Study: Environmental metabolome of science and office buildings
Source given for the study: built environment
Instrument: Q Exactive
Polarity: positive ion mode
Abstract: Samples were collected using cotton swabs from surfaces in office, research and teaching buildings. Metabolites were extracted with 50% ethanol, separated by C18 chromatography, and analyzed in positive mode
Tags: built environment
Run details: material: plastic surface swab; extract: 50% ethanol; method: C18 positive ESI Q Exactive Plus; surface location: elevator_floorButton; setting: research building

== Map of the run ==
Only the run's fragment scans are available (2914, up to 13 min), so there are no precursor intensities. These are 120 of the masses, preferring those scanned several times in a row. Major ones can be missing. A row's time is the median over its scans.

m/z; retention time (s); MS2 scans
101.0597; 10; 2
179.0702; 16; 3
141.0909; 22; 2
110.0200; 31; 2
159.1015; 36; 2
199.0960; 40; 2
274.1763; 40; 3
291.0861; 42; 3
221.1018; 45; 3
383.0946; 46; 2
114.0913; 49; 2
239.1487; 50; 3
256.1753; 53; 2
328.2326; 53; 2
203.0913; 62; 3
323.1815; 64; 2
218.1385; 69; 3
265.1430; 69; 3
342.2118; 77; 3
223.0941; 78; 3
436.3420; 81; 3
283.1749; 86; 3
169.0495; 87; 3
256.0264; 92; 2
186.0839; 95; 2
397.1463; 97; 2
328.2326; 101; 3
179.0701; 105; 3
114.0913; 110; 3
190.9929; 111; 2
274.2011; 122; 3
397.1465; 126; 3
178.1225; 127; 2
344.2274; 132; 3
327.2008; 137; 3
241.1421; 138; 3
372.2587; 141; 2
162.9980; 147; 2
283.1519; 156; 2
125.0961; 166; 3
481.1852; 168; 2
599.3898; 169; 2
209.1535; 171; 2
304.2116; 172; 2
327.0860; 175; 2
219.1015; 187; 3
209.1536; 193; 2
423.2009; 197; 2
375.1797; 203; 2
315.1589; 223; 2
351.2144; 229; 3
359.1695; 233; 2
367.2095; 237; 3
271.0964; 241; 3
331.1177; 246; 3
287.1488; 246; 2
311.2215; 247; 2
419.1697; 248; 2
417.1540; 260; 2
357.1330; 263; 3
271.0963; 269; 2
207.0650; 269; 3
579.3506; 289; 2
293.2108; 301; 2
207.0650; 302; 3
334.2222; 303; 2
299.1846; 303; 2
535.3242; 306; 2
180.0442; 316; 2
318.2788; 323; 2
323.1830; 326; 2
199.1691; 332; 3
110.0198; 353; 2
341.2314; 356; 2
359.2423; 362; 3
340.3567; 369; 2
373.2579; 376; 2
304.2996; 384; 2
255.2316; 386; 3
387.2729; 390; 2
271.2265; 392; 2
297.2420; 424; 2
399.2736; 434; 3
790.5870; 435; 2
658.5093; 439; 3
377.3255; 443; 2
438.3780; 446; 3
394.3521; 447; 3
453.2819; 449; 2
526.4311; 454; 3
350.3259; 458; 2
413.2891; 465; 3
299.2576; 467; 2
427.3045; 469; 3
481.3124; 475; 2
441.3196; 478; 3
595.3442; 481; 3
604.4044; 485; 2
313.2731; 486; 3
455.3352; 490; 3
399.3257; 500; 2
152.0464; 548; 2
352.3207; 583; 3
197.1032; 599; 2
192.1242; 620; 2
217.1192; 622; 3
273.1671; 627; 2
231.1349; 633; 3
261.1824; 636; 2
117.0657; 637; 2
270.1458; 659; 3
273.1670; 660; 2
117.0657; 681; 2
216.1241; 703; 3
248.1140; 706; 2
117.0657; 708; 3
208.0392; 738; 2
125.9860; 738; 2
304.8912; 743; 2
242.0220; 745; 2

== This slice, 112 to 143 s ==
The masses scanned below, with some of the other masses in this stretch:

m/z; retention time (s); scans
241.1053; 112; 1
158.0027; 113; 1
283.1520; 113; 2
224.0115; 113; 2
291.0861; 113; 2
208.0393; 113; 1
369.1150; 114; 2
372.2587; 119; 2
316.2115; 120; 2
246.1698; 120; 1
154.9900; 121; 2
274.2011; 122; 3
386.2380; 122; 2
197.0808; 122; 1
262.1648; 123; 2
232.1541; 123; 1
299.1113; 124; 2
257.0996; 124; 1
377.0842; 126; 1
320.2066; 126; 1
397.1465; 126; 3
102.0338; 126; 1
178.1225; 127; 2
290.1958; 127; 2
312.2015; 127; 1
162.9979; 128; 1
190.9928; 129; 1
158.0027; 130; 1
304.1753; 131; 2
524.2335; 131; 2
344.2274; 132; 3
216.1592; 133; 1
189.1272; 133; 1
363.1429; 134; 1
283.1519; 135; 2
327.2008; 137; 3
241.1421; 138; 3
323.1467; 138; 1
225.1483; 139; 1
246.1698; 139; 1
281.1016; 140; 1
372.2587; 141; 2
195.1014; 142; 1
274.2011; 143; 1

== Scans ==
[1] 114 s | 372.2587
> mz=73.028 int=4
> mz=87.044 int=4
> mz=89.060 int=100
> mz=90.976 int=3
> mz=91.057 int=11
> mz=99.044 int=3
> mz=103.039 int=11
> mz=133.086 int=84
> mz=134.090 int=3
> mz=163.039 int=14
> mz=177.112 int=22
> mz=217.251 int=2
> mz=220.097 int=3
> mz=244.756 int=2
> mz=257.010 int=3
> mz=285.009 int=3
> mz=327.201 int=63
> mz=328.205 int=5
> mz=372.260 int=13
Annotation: C16H38NO8+; most likely C16H34O8 as [M+NH4]+. No structure assigned. Class: Organooxygen compounds.
Peaks: 87.044: C4H7O2+ | 89.060: C4H9O2+ | 103.039: C4H7O3+ | 133.086: C6H13O3+ | 177.112: C8H17O4+ | 327.201: C14H31O8+ loss of C2H7N | 372.260: C16H38NO8+ precursor

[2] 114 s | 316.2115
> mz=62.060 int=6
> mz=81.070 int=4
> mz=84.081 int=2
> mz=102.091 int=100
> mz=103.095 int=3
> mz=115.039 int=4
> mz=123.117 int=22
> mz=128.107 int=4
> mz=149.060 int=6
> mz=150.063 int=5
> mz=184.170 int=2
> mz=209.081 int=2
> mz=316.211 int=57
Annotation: C16H30NO5+; most likely C16H29NO5 as [M+H]+. No structure assigned. Class: Fatty Acyls.
Peaks: 62.060: C2H8NO+ | 81.070: C6H9+ | 102.091: C5H12NO+ | 123.117: C9H15+ loss of C7H15NO5 | 149.060: C9H9O2+ | 316.211: C16H30NO5+ precursor
Structure candidates for C16H29NO5 [M+H]+, most likely first: COC(=O)CCC(=O)OCCN1C(C)(C)CC(O)CC1(C)C (11%) | CC1(C)CC(OC(=O)CCCC(=O)O)CC(C)(C)N1CCO (in silico) (3%) | COC(=O)CCC(=O)OC1CC(C)(C)N(CCO)C(C)(C)C1 (in silico) (3%) | none of these (83%)

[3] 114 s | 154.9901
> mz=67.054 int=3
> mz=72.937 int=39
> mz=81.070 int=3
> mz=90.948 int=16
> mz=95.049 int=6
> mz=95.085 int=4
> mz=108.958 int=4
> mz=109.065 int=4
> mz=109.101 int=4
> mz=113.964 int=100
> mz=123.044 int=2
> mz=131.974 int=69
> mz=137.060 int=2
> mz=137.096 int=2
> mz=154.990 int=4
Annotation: Likely inorganic or metal-containing ion.

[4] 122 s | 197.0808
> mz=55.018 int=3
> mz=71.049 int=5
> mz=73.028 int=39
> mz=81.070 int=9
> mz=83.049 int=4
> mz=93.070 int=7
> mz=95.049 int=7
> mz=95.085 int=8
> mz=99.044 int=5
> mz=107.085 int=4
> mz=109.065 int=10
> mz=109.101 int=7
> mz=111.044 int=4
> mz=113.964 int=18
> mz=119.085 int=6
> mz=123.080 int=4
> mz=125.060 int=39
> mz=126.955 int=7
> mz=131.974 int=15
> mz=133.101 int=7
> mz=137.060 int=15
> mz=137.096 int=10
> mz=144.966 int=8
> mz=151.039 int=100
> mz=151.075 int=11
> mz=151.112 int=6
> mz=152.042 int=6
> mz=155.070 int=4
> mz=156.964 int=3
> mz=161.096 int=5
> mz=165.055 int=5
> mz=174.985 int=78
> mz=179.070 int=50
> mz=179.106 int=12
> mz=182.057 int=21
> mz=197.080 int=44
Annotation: C10H13O4+; most likely C10H12O4 as [M+H]+. No structure assigned. Class: Organooxygen compounds.
Peaks: 71.049: C4H7O+ loss of C6H6O3 | 73.028: C3H5O2+ loss of C7H8O2 | 81.070: C6H9+ loss of C4H4O4 | 93.070: C7H9+ loss of C3H4O4 | 95.049: C6H7O+ loss of C4H6O3 | 95.085: C7H11+ loss of C3H2O4 | 99.044: C5H7O2+ loss of C5H6O2 | 109.065: C7H9O+ loss of C3H4O3 | 109.101: C8H13+ loss of C2O4 | 111.044: C6H7O2+ loss of C4H6O2 | 119.085: C9H11+ loss of CH2O4 | 125.060: C7H9O2+ loss of C3H4O2 | 137.060: C8H9O2+ loss of C2H4O2 | 151.039: C8H7O3+ loss of C2H6O | 151.075: C9H11O2+ loss of CH2O2 | 155.070: C8H11O3+ loss of C2H2O | 165.055: C9H9O3+ loss of CH4O | 179.070: C10H11O3+ loss of H2O | 182.057: C9H10O4+• | 197.080: C10H13O4+ precursor
Structure candidates for C10H12O4 [M+H]+, most likely first: beta-Hydroxypropiovanillone, COc1cc(C(=O)CCO)ccc1O (20%) | none of these (80%)

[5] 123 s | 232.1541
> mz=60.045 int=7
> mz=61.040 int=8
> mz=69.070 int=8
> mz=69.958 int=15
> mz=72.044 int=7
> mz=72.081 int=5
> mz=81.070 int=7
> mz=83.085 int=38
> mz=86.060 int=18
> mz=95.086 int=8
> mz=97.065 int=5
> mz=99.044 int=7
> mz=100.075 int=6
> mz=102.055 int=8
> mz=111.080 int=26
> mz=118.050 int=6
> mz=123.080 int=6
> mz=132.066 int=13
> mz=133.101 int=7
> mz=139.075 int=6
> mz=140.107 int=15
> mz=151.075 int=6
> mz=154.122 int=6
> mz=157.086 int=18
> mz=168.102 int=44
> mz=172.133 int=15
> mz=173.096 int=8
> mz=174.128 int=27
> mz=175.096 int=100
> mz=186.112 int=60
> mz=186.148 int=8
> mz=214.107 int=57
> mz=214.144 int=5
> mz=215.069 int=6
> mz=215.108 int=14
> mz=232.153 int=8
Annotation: The ion is C11H22NO4+.
Peaks: 60.045: C2H6NO+ loss of C9H16O3 | 69.070: C5H9+ loss of C6H13NO4 | 72.044: C3H6NO+ loss of C8H16O3 | 72.081: C4H10N+ loss of C7H12O4 | 81.070: C6H9+ loss of C5H13NO4 | 83.085: C6H11+ loss of C5H11NO4 | 86.060: C4H8NO+ loss of C7H14O3 | 95.086: C7H11+ loss of C4H11NO4 | 97.065: C6H9O+ loss of C5H13NO3 | 99.044: C5H7O2+ loss of C6H15NO2 | 100.075: C5H10NO+ loss of C6H12O3 | 102.055: C4H8NO2+ loss of C7H14O2 | 111.080: C7H11O+ loss of C4H11NO3 | 118.050: C4H8NO3+ loss of C7H14O | 123.080: C8H11O+ | 132.066: C5H10NO3+ loss of C6H12O | 133.101: C10H13+ | 139.075: C8H11O2+ | 140.107: C8H14NO+ loss of C3H8O3 | 151.075: C9H11O2+ | 154.122: C9H16NO+ loss of C2H6O3 | 157.086: C8H13O3+ loss of C3H9NO | 168.102: C9H14NO2+ | 172.133: C9H18NO2+ loss of C2H4O2 | 175.096: C8H15O4+ loss of C3H7N | 186.112: C9H16NO3+ loss of C2H6O | 186.148: C10H20NO2+ loss of CH2O2 | 214.144: C11H20NO3+ loss of H2O | 232.153: C11H22NO4+ precursor

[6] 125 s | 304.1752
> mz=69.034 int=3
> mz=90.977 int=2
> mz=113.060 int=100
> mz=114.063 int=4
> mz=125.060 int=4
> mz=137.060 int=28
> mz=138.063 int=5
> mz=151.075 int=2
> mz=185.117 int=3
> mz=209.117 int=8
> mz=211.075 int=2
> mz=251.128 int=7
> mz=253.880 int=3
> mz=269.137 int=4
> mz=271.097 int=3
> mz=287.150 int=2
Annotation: The ion is C14H26NO6+. Class: Carboxylic acids and derivatives.
Peaks: 113.060: C6H9O2+ loss of C8H17NO4 | 137.060: C8H9O2+ | 209.117: C12H17O3+ | 251.128: C14H19O4+ loss of 2 H2O + NH3 | 269.137: C14H21O5+ loss of H2O + NH3

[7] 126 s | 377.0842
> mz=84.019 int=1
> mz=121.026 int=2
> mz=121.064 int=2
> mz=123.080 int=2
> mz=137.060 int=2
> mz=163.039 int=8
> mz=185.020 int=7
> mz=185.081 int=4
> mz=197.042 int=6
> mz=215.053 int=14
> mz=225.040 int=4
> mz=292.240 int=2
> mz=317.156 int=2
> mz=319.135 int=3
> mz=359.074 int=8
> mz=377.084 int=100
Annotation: Formula C16H18O9, ion [M+Na]+. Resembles Chlorogenic Acid (O=C(C=Cc1ccc(O)c(O)c1)OC1CC(O)(C(=O)O)CC(O)C1O) but not peak for peak; possibly an isomer.
Peaks: 163.039: C9H7O3+ | 185.020: C9H6NaO3+ loss of C7H12O6 | 197.042: C7H10NaO5+ loss of C9H8O4 | 215.053: C7H12NaO6+ loss of C9H6O3 | 359.074: C16H16NaO8+ loss of H2O | 377.084: C16H18NaO9+ precursor

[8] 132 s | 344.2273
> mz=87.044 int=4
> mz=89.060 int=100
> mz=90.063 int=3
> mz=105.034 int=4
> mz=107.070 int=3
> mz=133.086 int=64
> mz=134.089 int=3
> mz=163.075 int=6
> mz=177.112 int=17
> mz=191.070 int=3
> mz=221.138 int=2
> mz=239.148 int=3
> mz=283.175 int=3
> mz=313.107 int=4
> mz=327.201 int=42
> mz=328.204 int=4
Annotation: Best structure, with high confidence: heptaethylene glycol, OCCOCCOCCOCCOCCOCCOCCO (C14H30O8, [M+NH4]+).
Peaks: 89.060: C4H9O2+ (piece *CCOCCO) | 105.034: C7H5O+ | 133.086: C6H13O3+ (piece *CCOCCOCCO) | 163.075: C10H11O2+ | 177.112: C8H17O4+ (piece *CCOCCOCCOCCO) | 327.201: C14H31O8+ loss of NH3
Structure candidates for C14H30O8 [M+NH4]+, most likely first: heptaethylene glycol, OCCOCCOCCOCCOCCOCCOCCO (96%) | none of these (4%)

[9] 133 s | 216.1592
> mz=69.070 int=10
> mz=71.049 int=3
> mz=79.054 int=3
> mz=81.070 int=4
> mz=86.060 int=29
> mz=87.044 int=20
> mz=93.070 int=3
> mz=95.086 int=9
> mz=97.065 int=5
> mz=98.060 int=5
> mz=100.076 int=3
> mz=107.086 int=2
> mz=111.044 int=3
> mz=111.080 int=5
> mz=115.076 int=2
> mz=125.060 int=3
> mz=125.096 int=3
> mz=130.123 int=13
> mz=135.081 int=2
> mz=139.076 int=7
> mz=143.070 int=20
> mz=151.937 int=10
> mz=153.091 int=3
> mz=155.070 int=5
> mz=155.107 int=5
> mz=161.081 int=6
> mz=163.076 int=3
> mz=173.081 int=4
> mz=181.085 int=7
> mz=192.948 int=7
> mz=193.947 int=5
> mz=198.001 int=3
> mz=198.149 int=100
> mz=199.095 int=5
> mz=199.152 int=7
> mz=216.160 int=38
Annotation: C11H22NO3+; most likely C11H21NO3 as [M+H]+. No structure assigned.
Peaks: 69.070: C5H9+ loss of C6H13NO3 | 86.060: C4H8NO+ loss of C7H14O2 | 87.044: C4H7O2+ loss of C7H15NO | 95.086: C7H11+ loss of C4H11NO3 | 97.065: C6H9O+ loss of C5H13NO2 | 98.060: C5H8NO+ loss of C6H14O2 | 111.080: C7H11O+ loss of C4H11NO2 | 130.123: C7H16NO+ loss of C4H6O2 | 139.076: C8H11O2+ | 143.070: C7H11O3+ loss of C4H11N | 155.107: C9H15O2+ loss of C2H7NO | 198.149: C11H20NO2+ loss of H2O | 216.160: C11H22NO3+ precursor

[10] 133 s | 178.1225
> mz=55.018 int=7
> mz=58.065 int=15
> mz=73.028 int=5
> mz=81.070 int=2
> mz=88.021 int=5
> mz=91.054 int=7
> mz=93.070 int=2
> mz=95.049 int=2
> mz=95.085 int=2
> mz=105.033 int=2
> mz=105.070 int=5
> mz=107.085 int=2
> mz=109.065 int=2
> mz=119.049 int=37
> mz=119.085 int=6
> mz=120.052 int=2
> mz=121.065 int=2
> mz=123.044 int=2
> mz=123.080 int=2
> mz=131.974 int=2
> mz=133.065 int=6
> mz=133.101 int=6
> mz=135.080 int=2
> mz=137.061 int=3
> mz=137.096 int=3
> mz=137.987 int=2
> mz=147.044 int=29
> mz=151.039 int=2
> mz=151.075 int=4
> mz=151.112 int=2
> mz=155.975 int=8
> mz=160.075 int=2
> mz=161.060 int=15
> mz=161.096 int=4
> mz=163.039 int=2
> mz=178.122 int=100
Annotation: The ion is C11H16NO+.
Peaks: 55.018: C3H3O+ loss of C8H13N | 58.065: C3H8N+ loss of C8H8O | 81.070: C6H9+ loss of C5H7NO | 91.054: C7H7+ loss of C4H9NO | 93.070: C7H9+ loss of C4H7NO | 95.049: C6H7O+ loss of C5H9N | 95.085: C7H11+ loss of C4H5NO | 105.033: C7H5O+ loss of C4H11N | 105.070: C8H9+ loss of C3H7NO | 107.085: C8H11+ loss of C3H5NO | 109.065: C7H9O+ loss of C4H7N | 119.049: C8H7O+ loss of C3H9N | 119.085: C9H11+ loss of C2H5NO | 121.065: C8H9O+ loss of C3H7N | 123.080: C8H11O+ loss of C3H5N | 133.065: C9H9O+ loss of C2H7N | 133.101: C10H13+ loss of CH3NO | 135.080: C9H11O+ loss of C2H5N | 137.096: C9H13O+ loss of C2H3N | 151.112: C10H15O+ loss of HCN | 161.096: C11H13O+ loss of NH3 | 178.122: C11H16NO+ precursor
Structure candidates for C11H16NO [M]+, most likely first: trimethyl(phenacyl)azanium, C[N+](C)(C)CC(=O)c1ccccc1 (33%) | none of these (67%)

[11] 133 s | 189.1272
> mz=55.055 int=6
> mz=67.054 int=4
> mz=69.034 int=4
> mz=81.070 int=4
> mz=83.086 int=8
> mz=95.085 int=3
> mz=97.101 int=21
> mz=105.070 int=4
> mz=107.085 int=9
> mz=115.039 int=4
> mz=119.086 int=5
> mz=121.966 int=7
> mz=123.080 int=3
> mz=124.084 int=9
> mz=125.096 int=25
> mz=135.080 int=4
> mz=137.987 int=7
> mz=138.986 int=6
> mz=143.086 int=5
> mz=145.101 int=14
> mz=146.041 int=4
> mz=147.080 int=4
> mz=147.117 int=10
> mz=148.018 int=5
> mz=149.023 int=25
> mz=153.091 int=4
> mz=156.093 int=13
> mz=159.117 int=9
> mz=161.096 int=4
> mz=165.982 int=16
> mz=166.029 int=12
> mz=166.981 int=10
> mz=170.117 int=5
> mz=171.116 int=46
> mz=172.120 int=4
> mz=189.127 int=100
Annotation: The ion is C13H17O+.
Peaks: 55.055: C4H7+ loss of C9H10O | 67.054: C5H7+ loss of C8H10O | 69.034: C4H5O+ loss of C9H12 | 81.070: C6H9+ loss of C7H8O | 83.086: C6H11+ loss of C7H6O | 95.085: C7H11+ loss of C6H6O | 97.101: C7H13+ loss of C6H4O | 105.070: C8H9+ loss of C5H8O | 107.085: C8H11+ loss of C5H6O | 119.086: C9H11+ loss of C4H6O | 123.080: C8H11O+ loss of C5H6 | 125.096: C8H13O+ loss of C5H4 | 135.080: C9H11O+ loss of C4H6 | 143.086: C11H11+ loss of C2H6O | 145.101: C11H13+ loss of C2H4O | 147.080: C10H11O+ loss of C3H6 | 147.117: C11H15+ loss of C2H2O | 156.093: C12H12+• | 159.117: C12H15+ loss of CH2O | 161.096: C11H13O+ loss of C2H4 | 171.116: C13H15+ loss of H2O | 189.127: C13H17O+ precursor

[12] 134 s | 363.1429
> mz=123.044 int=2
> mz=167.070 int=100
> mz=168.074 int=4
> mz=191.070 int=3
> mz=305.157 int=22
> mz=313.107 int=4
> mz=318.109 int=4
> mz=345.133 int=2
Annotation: The ion is C19H23O7+.
Peaks: 167.070: C9H11O3+ loss of C10H12O4 | 313.107: C18H17O5+

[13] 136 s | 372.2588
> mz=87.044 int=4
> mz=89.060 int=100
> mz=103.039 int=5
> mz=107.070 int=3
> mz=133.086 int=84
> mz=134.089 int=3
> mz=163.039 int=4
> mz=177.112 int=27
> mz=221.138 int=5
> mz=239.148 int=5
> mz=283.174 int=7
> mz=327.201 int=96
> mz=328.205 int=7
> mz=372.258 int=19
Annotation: C16H38NO8+; most likely C16H34O8 as [M+NH4]+. No structure assigned. Class: Organooxygen compounds.
Peaks: 89.060: C4H9O2+ | 103.039: C4H7O3+ | 133.086: C6H13O3+ | 177.112: C8H17O4+ | 239.148: C10H23O6+ loss of C6H15NO2 | 283.174: C12H27O7+ loss of C4H11NO | 327.201: C14H31O8+ loss of C2H7N | 372.258: C16H38NO8+ precursor
Structure candidates for C16H34O8 [M+NH4]+, most likely first: CCOCCOCCOCCOCCOCCOCCOCCO (20%) | none of these (80%)

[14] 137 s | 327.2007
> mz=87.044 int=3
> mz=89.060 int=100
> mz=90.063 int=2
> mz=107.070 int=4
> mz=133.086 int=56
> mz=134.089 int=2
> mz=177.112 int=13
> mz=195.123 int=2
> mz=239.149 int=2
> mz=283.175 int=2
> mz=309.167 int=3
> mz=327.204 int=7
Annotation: The ion is C14H31O8+.
Peaks: 89.060: C4H9O2+ | 133.086: C6H13O3+ loss of C8H18O5 | 177.112: C8H17O4+ loss of C6H14O4 | 327.204: C14H31O8+ precursor

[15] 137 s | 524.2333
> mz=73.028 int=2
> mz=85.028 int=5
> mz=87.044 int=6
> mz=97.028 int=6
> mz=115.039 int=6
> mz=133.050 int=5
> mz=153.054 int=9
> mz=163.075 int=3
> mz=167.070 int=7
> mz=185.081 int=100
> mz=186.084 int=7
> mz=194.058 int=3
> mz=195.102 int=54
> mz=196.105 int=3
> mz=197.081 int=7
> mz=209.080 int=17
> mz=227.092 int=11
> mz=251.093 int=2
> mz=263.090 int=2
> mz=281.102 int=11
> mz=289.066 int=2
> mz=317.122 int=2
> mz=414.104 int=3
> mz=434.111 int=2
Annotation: C22H38NO13+; most likely C22H34O13 as [M+NH4]+. No structure assigned. Class: Organooxygen compounds.
Peaks: 85.028: C4H5O2+ | 87.044: C4H7O2+ | 97.028: C5H5O2+ | 115.039: C5H7O3+ | 133.050: C5H9O4+ | 153.054: C8H9O3+ | 167.070: C9H11O3+ | 185.081: C9H13O4+ | 195.102: C11H15O3+ | 197.081: C10H13O4+ | 209.080: C11H13O4+ | 227.092: C11H15O5+ | 281.102: C14H17O6+

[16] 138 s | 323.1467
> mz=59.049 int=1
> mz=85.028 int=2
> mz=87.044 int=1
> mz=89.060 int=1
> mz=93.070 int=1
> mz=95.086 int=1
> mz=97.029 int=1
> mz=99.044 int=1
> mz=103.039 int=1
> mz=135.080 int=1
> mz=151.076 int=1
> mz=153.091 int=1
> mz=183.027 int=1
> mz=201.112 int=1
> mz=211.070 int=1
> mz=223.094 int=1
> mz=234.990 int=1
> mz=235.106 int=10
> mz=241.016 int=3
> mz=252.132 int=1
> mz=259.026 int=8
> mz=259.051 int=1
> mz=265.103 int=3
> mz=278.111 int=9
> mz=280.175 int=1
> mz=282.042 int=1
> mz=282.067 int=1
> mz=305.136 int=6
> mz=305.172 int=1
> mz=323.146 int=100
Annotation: Best ion formula, uncertain: C15H24NaO6+. A better scan would help confirm this.

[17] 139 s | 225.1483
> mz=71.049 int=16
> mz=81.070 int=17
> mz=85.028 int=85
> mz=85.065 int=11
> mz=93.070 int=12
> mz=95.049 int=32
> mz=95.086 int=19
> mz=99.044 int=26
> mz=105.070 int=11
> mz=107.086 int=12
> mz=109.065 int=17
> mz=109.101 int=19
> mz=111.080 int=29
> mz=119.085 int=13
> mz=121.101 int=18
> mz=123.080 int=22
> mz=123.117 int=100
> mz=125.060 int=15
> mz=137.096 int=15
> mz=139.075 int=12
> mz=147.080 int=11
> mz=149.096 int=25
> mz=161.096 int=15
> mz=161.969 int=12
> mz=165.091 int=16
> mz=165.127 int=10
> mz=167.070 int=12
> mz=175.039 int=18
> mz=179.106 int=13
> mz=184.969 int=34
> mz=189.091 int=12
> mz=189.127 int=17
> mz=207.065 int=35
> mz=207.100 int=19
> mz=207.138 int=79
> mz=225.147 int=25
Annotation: The ion is C13H21O3+.
Peaks: 71.049: C4H7O+ loss of C9H14O2 | 81.070: C6H9+ loss of C7H12O3 | 85.028: C4H5O2+ loss of C9H16O | 85.065: C5H9O+ loss of C8H12O2 | 93.070: C7H9+ loss of C6H12O3 | 95.049: C6H7O+ loss of C7H14O2 | 95.086: C7H11+ loss of C6H10O3 | 99.044: C5H7O2+ loss of C8H14O | 105.070: C8H9+ loss of C5H12O3 | 107.086: C8H11+ loss of C5H10O3 | 109.065: C7H9O+ loss of C6H12O2 | 109.101: C8H13+ loss of C5H8O3 | 111.080: C7H11O+ loss of C6H10O2 | 119.085: C9H11+ loss of C4H10O3 | 121.101: C9H13+ loss of C4H8O3 | 123.080: C8H11O+ loss of C5H10O2 | 123.117: C9H15+ loss of C4H6O3 | 125.060: C7H9O2+ loss of C6H12O | 137.096: C9H13O+ loss of C4H8O2 | 139.075: C8H11O2+ loss of C5H10O | 147.080: C10H11O+ | 149.096: C10H13O+ loss of C3H8O2 | 161.096: C11H13O+ | 165.091: C10H13O2+ loss of C3H8O | 165.127: C11H17O+ loss of C2H4O2 | 167.070: C9H11O3+ loss of C4H10 | 179.106: C11H15O2+ loss of C2H6O | 189.127: C13H17O+ loss of 2 H2O | 207.138: C13H19O2+ loss of H2O | 225.147: C13H21O3+ precursor

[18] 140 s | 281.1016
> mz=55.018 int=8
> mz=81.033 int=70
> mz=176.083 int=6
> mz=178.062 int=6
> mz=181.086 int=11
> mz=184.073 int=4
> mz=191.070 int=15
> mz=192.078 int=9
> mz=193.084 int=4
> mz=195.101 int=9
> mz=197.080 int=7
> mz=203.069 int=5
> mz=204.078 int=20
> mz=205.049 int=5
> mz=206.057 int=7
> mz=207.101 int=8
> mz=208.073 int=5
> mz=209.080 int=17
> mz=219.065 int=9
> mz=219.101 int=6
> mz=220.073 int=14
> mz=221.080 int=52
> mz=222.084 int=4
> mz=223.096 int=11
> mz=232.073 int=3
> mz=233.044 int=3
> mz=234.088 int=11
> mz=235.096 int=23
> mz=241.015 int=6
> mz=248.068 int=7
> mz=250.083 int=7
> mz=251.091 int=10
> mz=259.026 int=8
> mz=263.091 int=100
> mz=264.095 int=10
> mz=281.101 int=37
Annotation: The ion is C14H17O6+.
Peaks: 55.018: C3H3O+ | 81.033: C5H5O+ | 181.086: C10H13O3+ loss of C4H4O3 | 191.070: C11H11O3+ loss of C3H6O3 | 195.101: C11H15O3+ loss of C3H2O3 | 197.080: C10H13O4+ loss of C4H4O2 | 203.069: C12H11O3+ loss of C2H6O3 | 204.078: C12H12O3+• | 205.049: C11H9O4+ loss of C3H8O2 | 207.101: C12H15O3+ loss of C2H2O3 | 209.080: C11H13O4+ loss of C3H4O2 | 219.065: C12H11O4+ loss of C2H6O2 | 219.101: C13H15O3+ loss of CH2O3 | 220.073: C12H12O4+• | 221.080: C12H13O4+ loss of C2H4O2 | 223.096: C12H15O4+ loss of C2H2O2 | 234.088: C13H14O4+• | 235.096: C13H15O4+ loss of CH2O2 | 251.091: C13H15O5+ loss of CH2O | 263.091: C14H15O5+ loss of H2O | 281.101: C14H17O6+ precursor

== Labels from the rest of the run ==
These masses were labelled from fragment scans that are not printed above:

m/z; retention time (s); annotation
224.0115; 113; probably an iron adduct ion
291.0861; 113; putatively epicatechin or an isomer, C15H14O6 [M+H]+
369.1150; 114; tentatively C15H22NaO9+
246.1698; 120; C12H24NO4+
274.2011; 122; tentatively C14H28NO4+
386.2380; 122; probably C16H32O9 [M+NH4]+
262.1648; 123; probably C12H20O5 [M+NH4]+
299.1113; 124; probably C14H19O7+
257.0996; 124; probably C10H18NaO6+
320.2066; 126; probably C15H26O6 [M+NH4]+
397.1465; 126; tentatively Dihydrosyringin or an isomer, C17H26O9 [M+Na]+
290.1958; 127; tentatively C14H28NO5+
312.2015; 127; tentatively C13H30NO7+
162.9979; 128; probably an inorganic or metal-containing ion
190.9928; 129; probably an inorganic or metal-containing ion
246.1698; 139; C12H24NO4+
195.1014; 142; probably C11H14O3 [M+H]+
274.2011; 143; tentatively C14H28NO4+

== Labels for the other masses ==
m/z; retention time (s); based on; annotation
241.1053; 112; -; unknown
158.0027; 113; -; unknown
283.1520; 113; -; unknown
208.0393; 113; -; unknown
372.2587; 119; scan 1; probably C16H34O8 [M+NH4]+
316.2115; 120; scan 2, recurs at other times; probably C16H29NO5 [M+H]+ (perhaps background, or a peak's tail)
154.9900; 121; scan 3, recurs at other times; probably an inorganic or metal-containing ion (perhaps background, or a peak's tail)
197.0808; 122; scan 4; probably C10H12O4 [M+H]+
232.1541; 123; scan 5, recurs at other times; C11H22NO4+ (perhaps background, or a peak's tail)
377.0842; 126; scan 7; tentatively Chlorogenic Acid or an isomer, C16H18O9 [M+Na]+
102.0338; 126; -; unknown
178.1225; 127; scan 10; C11H16NO+
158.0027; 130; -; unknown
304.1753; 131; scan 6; C14H26NO6+
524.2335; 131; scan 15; probably C22H34O13 [M+NH4]+
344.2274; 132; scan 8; heptaethylene glycol, C14H30O8 [M+NH4]+, usually a lab contaminant
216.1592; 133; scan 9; probably C11H21NO3 [M+H]+
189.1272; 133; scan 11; C13H17O+
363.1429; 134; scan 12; C19H23O7+
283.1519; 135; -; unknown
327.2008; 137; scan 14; C14H31O8+, in a PEG-type series, so probably a contaminant
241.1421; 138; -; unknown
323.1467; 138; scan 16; tentatively C15H24NaO6+
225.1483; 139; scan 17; C13H21O3+
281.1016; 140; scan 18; C14H17O6+
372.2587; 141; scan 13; probably C16H34O8 [M+NH4]+, in a PEG-type series, so probably a contaminant